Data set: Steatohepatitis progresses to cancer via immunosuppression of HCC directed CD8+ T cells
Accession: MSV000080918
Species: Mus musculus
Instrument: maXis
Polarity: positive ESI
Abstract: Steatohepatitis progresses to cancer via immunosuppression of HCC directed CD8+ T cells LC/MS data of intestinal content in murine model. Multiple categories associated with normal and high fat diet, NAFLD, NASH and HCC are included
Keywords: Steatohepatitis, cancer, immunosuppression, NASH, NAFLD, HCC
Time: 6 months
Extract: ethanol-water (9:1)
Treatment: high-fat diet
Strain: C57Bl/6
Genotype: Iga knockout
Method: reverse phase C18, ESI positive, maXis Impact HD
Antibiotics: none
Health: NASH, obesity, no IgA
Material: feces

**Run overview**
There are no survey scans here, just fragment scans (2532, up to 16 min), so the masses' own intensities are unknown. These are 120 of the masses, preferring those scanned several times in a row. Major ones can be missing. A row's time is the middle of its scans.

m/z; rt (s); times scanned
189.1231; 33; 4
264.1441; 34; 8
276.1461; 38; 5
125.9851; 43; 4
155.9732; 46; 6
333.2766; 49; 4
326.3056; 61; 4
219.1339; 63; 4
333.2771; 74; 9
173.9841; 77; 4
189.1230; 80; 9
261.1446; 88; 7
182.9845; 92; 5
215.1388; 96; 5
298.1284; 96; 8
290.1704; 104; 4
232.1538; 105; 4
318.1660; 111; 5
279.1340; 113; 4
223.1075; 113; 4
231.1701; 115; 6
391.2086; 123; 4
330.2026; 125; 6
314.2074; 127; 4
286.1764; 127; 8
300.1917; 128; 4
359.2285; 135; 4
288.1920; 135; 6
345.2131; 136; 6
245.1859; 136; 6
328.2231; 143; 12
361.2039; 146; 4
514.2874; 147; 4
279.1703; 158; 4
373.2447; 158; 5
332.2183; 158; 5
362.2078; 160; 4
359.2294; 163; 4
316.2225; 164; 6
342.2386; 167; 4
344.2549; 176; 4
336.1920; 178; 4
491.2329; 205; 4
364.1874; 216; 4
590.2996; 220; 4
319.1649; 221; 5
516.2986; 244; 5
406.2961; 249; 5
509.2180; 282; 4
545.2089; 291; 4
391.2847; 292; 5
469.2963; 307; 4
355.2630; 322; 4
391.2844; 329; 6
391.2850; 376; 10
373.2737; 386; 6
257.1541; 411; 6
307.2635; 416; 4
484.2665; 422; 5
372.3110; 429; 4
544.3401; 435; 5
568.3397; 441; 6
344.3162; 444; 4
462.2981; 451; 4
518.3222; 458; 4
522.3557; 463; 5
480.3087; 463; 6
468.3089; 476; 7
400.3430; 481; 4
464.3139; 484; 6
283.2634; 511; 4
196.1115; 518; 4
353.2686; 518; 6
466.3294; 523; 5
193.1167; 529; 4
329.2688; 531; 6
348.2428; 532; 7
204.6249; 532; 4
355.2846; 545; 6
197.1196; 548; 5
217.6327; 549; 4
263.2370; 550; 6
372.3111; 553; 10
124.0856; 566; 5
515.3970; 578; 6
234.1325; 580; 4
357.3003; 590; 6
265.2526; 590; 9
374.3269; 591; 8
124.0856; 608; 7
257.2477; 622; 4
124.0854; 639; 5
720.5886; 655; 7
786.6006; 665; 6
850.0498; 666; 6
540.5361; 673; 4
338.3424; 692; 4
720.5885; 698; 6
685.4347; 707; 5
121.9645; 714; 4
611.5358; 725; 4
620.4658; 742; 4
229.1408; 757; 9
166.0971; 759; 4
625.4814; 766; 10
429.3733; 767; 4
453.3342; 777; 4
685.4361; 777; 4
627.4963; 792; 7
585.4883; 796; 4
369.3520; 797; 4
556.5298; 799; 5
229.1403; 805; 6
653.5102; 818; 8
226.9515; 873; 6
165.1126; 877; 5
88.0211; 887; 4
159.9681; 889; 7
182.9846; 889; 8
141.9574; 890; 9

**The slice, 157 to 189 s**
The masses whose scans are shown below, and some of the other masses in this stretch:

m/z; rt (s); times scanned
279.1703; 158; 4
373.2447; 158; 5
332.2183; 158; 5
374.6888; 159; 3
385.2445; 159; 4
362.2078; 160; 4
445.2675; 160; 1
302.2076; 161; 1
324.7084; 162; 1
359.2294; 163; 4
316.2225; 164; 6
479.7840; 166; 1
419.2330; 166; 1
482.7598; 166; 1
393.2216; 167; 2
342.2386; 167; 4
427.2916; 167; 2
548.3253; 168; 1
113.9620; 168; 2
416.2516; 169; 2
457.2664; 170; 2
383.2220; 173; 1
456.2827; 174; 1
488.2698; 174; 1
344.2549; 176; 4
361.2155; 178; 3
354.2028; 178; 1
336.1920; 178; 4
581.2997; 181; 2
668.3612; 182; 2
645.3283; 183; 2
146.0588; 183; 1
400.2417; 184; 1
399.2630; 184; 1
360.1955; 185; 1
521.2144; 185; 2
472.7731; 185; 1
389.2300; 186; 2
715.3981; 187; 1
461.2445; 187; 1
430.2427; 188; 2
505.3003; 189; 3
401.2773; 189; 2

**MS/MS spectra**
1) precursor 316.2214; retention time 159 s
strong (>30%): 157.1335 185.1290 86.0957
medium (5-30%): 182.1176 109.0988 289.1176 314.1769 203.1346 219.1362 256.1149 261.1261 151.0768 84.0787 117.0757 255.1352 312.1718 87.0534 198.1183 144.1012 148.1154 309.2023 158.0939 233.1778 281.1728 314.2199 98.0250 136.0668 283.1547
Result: By mass alone: 157.1335 C8H17N2O+, 144.1012 C7H14NO2+, 86.0957 C5H12N+. Commonly read as 86.0957 (leucine or isoleucine immonium), though other structures fit.

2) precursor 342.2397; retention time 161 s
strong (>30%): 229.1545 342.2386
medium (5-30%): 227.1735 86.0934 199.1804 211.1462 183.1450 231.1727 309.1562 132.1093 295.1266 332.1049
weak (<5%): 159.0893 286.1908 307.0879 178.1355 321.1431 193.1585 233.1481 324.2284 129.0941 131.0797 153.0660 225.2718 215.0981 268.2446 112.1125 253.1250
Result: Tentatively diprotin A, CCC(C)C(N)C(=O)N1CCCC1C(=O)NC(C(=O)O)C(C)CC or a related isomer (C17H31N3O4, [M+H]+). Likely class: Carboxylic acids and derivatives.
Annotated peaks:
  342.2386: precursor
  233.1481: C10H21N2O4+
  231.1727: C16H23O+
  229.1545: C11H21N2O3+
  227.1735: C12H23N2O2+
  211.1462: C16H19+
  199.1804: C11H23N2O+
  193.1585: C13H21O+
  153.0660: C7H9N2O2+
Candidates for C17H31N3O4 [M+H]+, with the chance of each:
  diprotin A, CCC(C)C(N)C(=O)N1CCCC1C(=O)NC(C(=O)O)C(C)CC: 22%
  Leu-Pro-Ile, CCC(C)C(NC(=O)C1CCCN1C(=O)C(N)CC(C)C)C(=O)O: 3%
  other: 75%

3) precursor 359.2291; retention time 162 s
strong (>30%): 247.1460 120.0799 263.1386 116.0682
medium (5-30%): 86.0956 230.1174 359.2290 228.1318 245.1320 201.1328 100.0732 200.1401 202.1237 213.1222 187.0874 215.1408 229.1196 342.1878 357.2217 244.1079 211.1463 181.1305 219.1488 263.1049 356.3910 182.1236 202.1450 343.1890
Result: Tentative composition C16H31N4O5+.
Annotated peaks:
  359.2290: precursor
  263.1386: C14H19N2O3+
  230.1174: C14H16NO2+
  219.1488: C13H19N2O+
  213.1222: C10H17N2O3+
  201.1328: C8H17N4O2+
  120.0799: C8H10N+
  86.0956: C5H12N+

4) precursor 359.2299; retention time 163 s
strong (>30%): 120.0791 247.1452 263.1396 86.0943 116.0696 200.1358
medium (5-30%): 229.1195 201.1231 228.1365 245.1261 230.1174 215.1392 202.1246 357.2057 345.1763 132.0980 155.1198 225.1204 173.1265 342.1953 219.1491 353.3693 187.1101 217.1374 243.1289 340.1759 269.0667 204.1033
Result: Composition C16H31N4O5+; not identified further. This scan alone may not settle the call.

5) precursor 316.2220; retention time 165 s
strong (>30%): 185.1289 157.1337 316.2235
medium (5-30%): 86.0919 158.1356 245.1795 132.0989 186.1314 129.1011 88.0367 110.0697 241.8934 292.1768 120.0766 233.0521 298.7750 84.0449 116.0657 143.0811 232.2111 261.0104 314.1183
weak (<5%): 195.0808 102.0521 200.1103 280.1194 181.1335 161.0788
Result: Tentative composition C15H30N3O4+. This scan alone may not settle the call.

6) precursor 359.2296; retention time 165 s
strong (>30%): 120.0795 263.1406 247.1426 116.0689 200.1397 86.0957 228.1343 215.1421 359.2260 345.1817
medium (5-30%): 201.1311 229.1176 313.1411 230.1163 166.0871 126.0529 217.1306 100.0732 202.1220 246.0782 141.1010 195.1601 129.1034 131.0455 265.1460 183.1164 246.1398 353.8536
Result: Tentative composition C16H31N4O5+.
Annotated peaks:
  359.2260: precursor
  247.1426: C14H19N2O2+
  230.1163: C14H16NO2+
  229.1176: C10H17N2O4+
  202.1220: C13H16NO+
  195.1601: C10H19N4+
  183.1164: C14H15+
  141.1010: C7H13N2O+
  131.0455: C4H7N2O3+
  126.0529: C4H6N4O+•
  120.0795: C8H10N+
  86.0957: C5H12N+

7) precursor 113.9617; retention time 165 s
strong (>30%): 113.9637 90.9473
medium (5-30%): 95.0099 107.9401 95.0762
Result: Reads as inorganic or metal-containing ion. This scan alone may not settle the call.

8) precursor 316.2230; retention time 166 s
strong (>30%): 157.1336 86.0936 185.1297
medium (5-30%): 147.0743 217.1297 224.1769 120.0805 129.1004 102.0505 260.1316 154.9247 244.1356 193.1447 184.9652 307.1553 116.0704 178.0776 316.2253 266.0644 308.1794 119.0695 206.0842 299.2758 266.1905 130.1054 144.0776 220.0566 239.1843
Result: Tentative composition C15H30N3O4+.

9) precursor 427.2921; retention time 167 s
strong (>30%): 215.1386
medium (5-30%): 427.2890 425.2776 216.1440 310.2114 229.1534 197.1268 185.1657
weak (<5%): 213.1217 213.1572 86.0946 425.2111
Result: Ion C21H39N4O5+, likely [M+H]+ of C21H38N4O5; structure open. Likely class: Polypeptides.
Annotated peaks:
  427.2890: precursor
  310.2114: C16H28N3O3+
  229.1534: C11H21N2O3+
  215.1386: C10H19N2O3+
  213.1217: C10H17N2O3+
  197.1268: C10H17N2O2+
Candidates for C21H38N4O5 [M+H]+, with the chance of each:
  CC(C)CC(NC(=O)C(N)C(C)C)C(=O)N1CCCC1C(=O)NC(C(=O)O)C(C)C: 8%
  CCC(C)C(NC(=O)C(N)C(C)C)C(=O)N1CCCC1C(=O)NC(C(=O)O)C(C)C (in silico): 5%
  CC(C)CC(N)C(=O)NC(C(=O)N1CCCC1C(=O)NC(C(=O)O)C(C)C)C(C)C (in silico): 4%
  CCC(C)C(N)C(=O)NC(C(=O)N1CCCC1C(=O)NC(C(=O)O)C(C)C)C(C)C (in silico): 3%
  other: 80%

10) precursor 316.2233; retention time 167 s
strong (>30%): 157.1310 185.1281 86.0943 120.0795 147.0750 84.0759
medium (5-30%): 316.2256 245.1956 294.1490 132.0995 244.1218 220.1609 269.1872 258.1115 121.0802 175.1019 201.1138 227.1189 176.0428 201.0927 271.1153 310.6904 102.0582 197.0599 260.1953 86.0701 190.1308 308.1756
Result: Tentative composition C15H30N3O4+. This scan alone may not settle the call. Much of the strong signal is not assigned to this ion.

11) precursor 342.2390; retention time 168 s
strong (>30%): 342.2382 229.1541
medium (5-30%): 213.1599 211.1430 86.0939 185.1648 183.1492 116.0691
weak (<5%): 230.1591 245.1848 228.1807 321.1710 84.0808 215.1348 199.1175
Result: Tentatively diprotin A, CCC(C)C(N)C(=O)N1CCCC1C(=O)NC(C(=O)O)C(C)CC or a related isomer (C17H31N3O4, [M+H]+).
Annotated peaks:
  342.2382: precursor
  245.1848: C12H25N2O3+ (loss of C5H7NO)
  229.1541: C11H21N2O3+
  213.1599: C11H21N2O2+
  211.1430: C11H19N2O2+
  185.1648: C10H21N2O+
  183.1492: C10H19N2O+
  116.0691: C5H10NO2+
Candidates for C17H31N3O4 [M+H]+, with the chance of each:
  diprotin A, CCC(C)C(N)C(=O)N1CCCC1C(=O)NC(C(=O)O)C(C)CC: 15%
  other: 85%

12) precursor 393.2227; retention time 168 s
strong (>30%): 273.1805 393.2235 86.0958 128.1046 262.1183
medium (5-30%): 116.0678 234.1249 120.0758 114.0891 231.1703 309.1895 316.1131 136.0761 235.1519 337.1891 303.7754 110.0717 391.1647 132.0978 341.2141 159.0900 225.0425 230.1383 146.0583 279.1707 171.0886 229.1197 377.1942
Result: Precursor loses C6H10O5 to 231.1703. By mass alone: 86.0958 C5H12N+. Commonly read as 86.0958 (leucine or isoleucine immonium), though other structures fit.

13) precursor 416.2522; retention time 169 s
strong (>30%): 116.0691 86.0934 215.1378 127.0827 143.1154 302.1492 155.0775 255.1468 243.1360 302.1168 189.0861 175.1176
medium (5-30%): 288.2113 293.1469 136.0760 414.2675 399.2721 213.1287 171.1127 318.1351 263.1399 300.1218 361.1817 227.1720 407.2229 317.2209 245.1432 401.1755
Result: No confident match or formula.

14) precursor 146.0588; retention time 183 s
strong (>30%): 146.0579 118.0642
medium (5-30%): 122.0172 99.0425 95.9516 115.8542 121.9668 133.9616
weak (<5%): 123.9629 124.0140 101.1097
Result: Precursor loses CO to 118.0642. By mass alone: 118.0642 C8H8N+.

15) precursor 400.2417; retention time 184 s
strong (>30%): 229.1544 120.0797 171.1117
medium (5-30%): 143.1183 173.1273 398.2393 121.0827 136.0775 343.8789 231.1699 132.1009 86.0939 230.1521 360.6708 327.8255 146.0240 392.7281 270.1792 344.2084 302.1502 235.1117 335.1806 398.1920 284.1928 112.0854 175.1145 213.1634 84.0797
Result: By mass alone: 120.0797 C8H10N+, 84.0797 C5H10N+. Commonly read as 120.0797 (phenylalanine immonium), though other structures fit.

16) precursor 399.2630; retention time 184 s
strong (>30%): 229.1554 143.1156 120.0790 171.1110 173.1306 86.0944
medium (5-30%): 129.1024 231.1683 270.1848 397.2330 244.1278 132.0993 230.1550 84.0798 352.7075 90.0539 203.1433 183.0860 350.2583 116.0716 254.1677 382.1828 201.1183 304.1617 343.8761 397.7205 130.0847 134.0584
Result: By mass alone: 129.1024 C6H13N2O+, 90.0539 C3H8NO2+, 84.0798 C5H10N+. Commonly read as 84.0798 (lysine or pipecolate immonium), though other structures fit.

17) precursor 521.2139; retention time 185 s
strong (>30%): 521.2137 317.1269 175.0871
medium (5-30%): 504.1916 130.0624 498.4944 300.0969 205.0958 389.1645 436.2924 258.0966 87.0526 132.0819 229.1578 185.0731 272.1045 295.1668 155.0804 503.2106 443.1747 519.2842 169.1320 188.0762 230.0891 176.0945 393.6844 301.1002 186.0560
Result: Ion C26H29N6O6+, likely [M+H]+ of C26H28N6O6; structure open.

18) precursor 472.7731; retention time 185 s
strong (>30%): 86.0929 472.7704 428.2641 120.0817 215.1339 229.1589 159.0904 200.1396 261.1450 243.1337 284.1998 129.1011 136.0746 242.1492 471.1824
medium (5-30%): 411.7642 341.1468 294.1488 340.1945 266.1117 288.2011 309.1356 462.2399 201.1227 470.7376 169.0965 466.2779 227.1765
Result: By mass alone: 169.0965 C8H13N2O2+, 159.0904 C10H11N2+. Commonly read as 159.0904 (tryptophan immonium), though other structures fit.

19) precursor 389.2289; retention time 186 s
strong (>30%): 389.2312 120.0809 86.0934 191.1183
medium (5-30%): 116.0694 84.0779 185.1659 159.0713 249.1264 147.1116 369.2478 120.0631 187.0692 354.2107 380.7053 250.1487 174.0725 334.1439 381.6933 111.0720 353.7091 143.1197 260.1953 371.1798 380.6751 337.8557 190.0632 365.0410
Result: By mass alone: 147.1116 C6H15N2O2+, 120.0809 C8H10N+, 116.0694 C5H10NO2+. Commonly read as 120.0809 (phenylalanine immonium), though other structures fit.

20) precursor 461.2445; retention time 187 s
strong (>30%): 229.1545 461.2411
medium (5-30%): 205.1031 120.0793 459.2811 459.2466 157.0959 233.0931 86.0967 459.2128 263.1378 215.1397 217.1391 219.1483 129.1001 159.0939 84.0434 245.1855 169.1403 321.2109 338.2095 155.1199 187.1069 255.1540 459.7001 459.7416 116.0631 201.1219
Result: Ion C20H37N4O6S+, likely [M+H]+ of C20H36N4O6S; structure open. This scan alone may not settle the call.
Annotated peaks:
  461.2411: precursor
  338.2095: C14H32N3O4S+
  263.1378: C14H19N2O3+
  255.1540: C9H23N2O6+
  245.1855: C12H25N2O3+
  229.1545: C11H21N2O3+
  219.1483: C13H19N2O+
  205.1031: C13H17S+
  201.1219: C9H17N2O3+
  187.1069: C8H15N2O3+
  159.0939: C7H15N2S+
  157.0959: C7H13N2O2+
  120.0793: C8H10N+
  86.0967: C5H12N+
  84.0434: C4H6NO+
Candidates for C20H36N4O6S [M+H]+, with the chance of each:
  CCC(C)C(NC(=O)C1CCCN1C(=O)C(CCSC)NC(=O)C(N)C(C)O)C(=O)O (in silico): 9%
  CSCCC(NC(=O)C(N)C(C)O)C(=O)N1CCCC1C(=O)NC(CC(C)C)C(=O)O (in silico): 4%
  other: 87%

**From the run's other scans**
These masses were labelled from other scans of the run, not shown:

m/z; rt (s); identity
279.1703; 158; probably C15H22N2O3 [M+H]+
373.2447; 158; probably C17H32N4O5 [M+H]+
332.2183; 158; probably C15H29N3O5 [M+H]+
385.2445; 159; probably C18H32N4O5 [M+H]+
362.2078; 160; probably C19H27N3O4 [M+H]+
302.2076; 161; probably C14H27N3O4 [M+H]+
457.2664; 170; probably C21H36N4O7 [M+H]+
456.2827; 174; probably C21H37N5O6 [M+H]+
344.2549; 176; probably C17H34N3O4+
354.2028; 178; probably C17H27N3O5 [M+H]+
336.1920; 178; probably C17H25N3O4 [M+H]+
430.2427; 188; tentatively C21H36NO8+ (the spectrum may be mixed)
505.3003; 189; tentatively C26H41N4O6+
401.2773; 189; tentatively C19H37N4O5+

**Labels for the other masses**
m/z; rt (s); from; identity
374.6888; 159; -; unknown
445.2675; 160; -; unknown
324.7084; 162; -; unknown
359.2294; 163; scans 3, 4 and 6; tentatively C16H31N4O5+
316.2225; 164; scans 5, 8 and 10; tentatively C15H30N3O4+
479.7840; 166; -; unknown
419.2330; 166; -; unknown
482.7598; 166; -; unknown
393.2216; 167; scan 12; unknown
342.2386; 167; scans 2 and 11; tentatively diprotin A or an isomer, C17H31N3O4 [M+H]+
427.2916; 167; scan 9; probably C21H38N4O5 [M+H]+
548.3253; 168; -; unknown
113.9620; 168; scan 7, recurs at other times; probably an inorganic or metal-containing ion (perhaps background, or a peak's tail)
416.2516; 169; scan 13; unknown
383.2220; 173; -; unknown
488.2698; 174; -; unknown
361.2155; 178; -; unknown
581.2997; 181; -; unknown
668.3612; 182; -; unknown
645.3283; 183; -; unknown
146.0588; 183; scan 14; unknown
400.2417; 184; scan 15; unknown
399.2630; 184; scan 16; unknown
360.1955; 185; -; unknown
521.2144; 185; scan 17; probably C26H28N6O6 [M+H]+
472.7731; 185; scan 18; unknown
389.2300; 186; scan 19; unknown
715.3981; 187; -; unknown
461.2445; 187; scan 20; probably C20H36N4O6S [M+H]+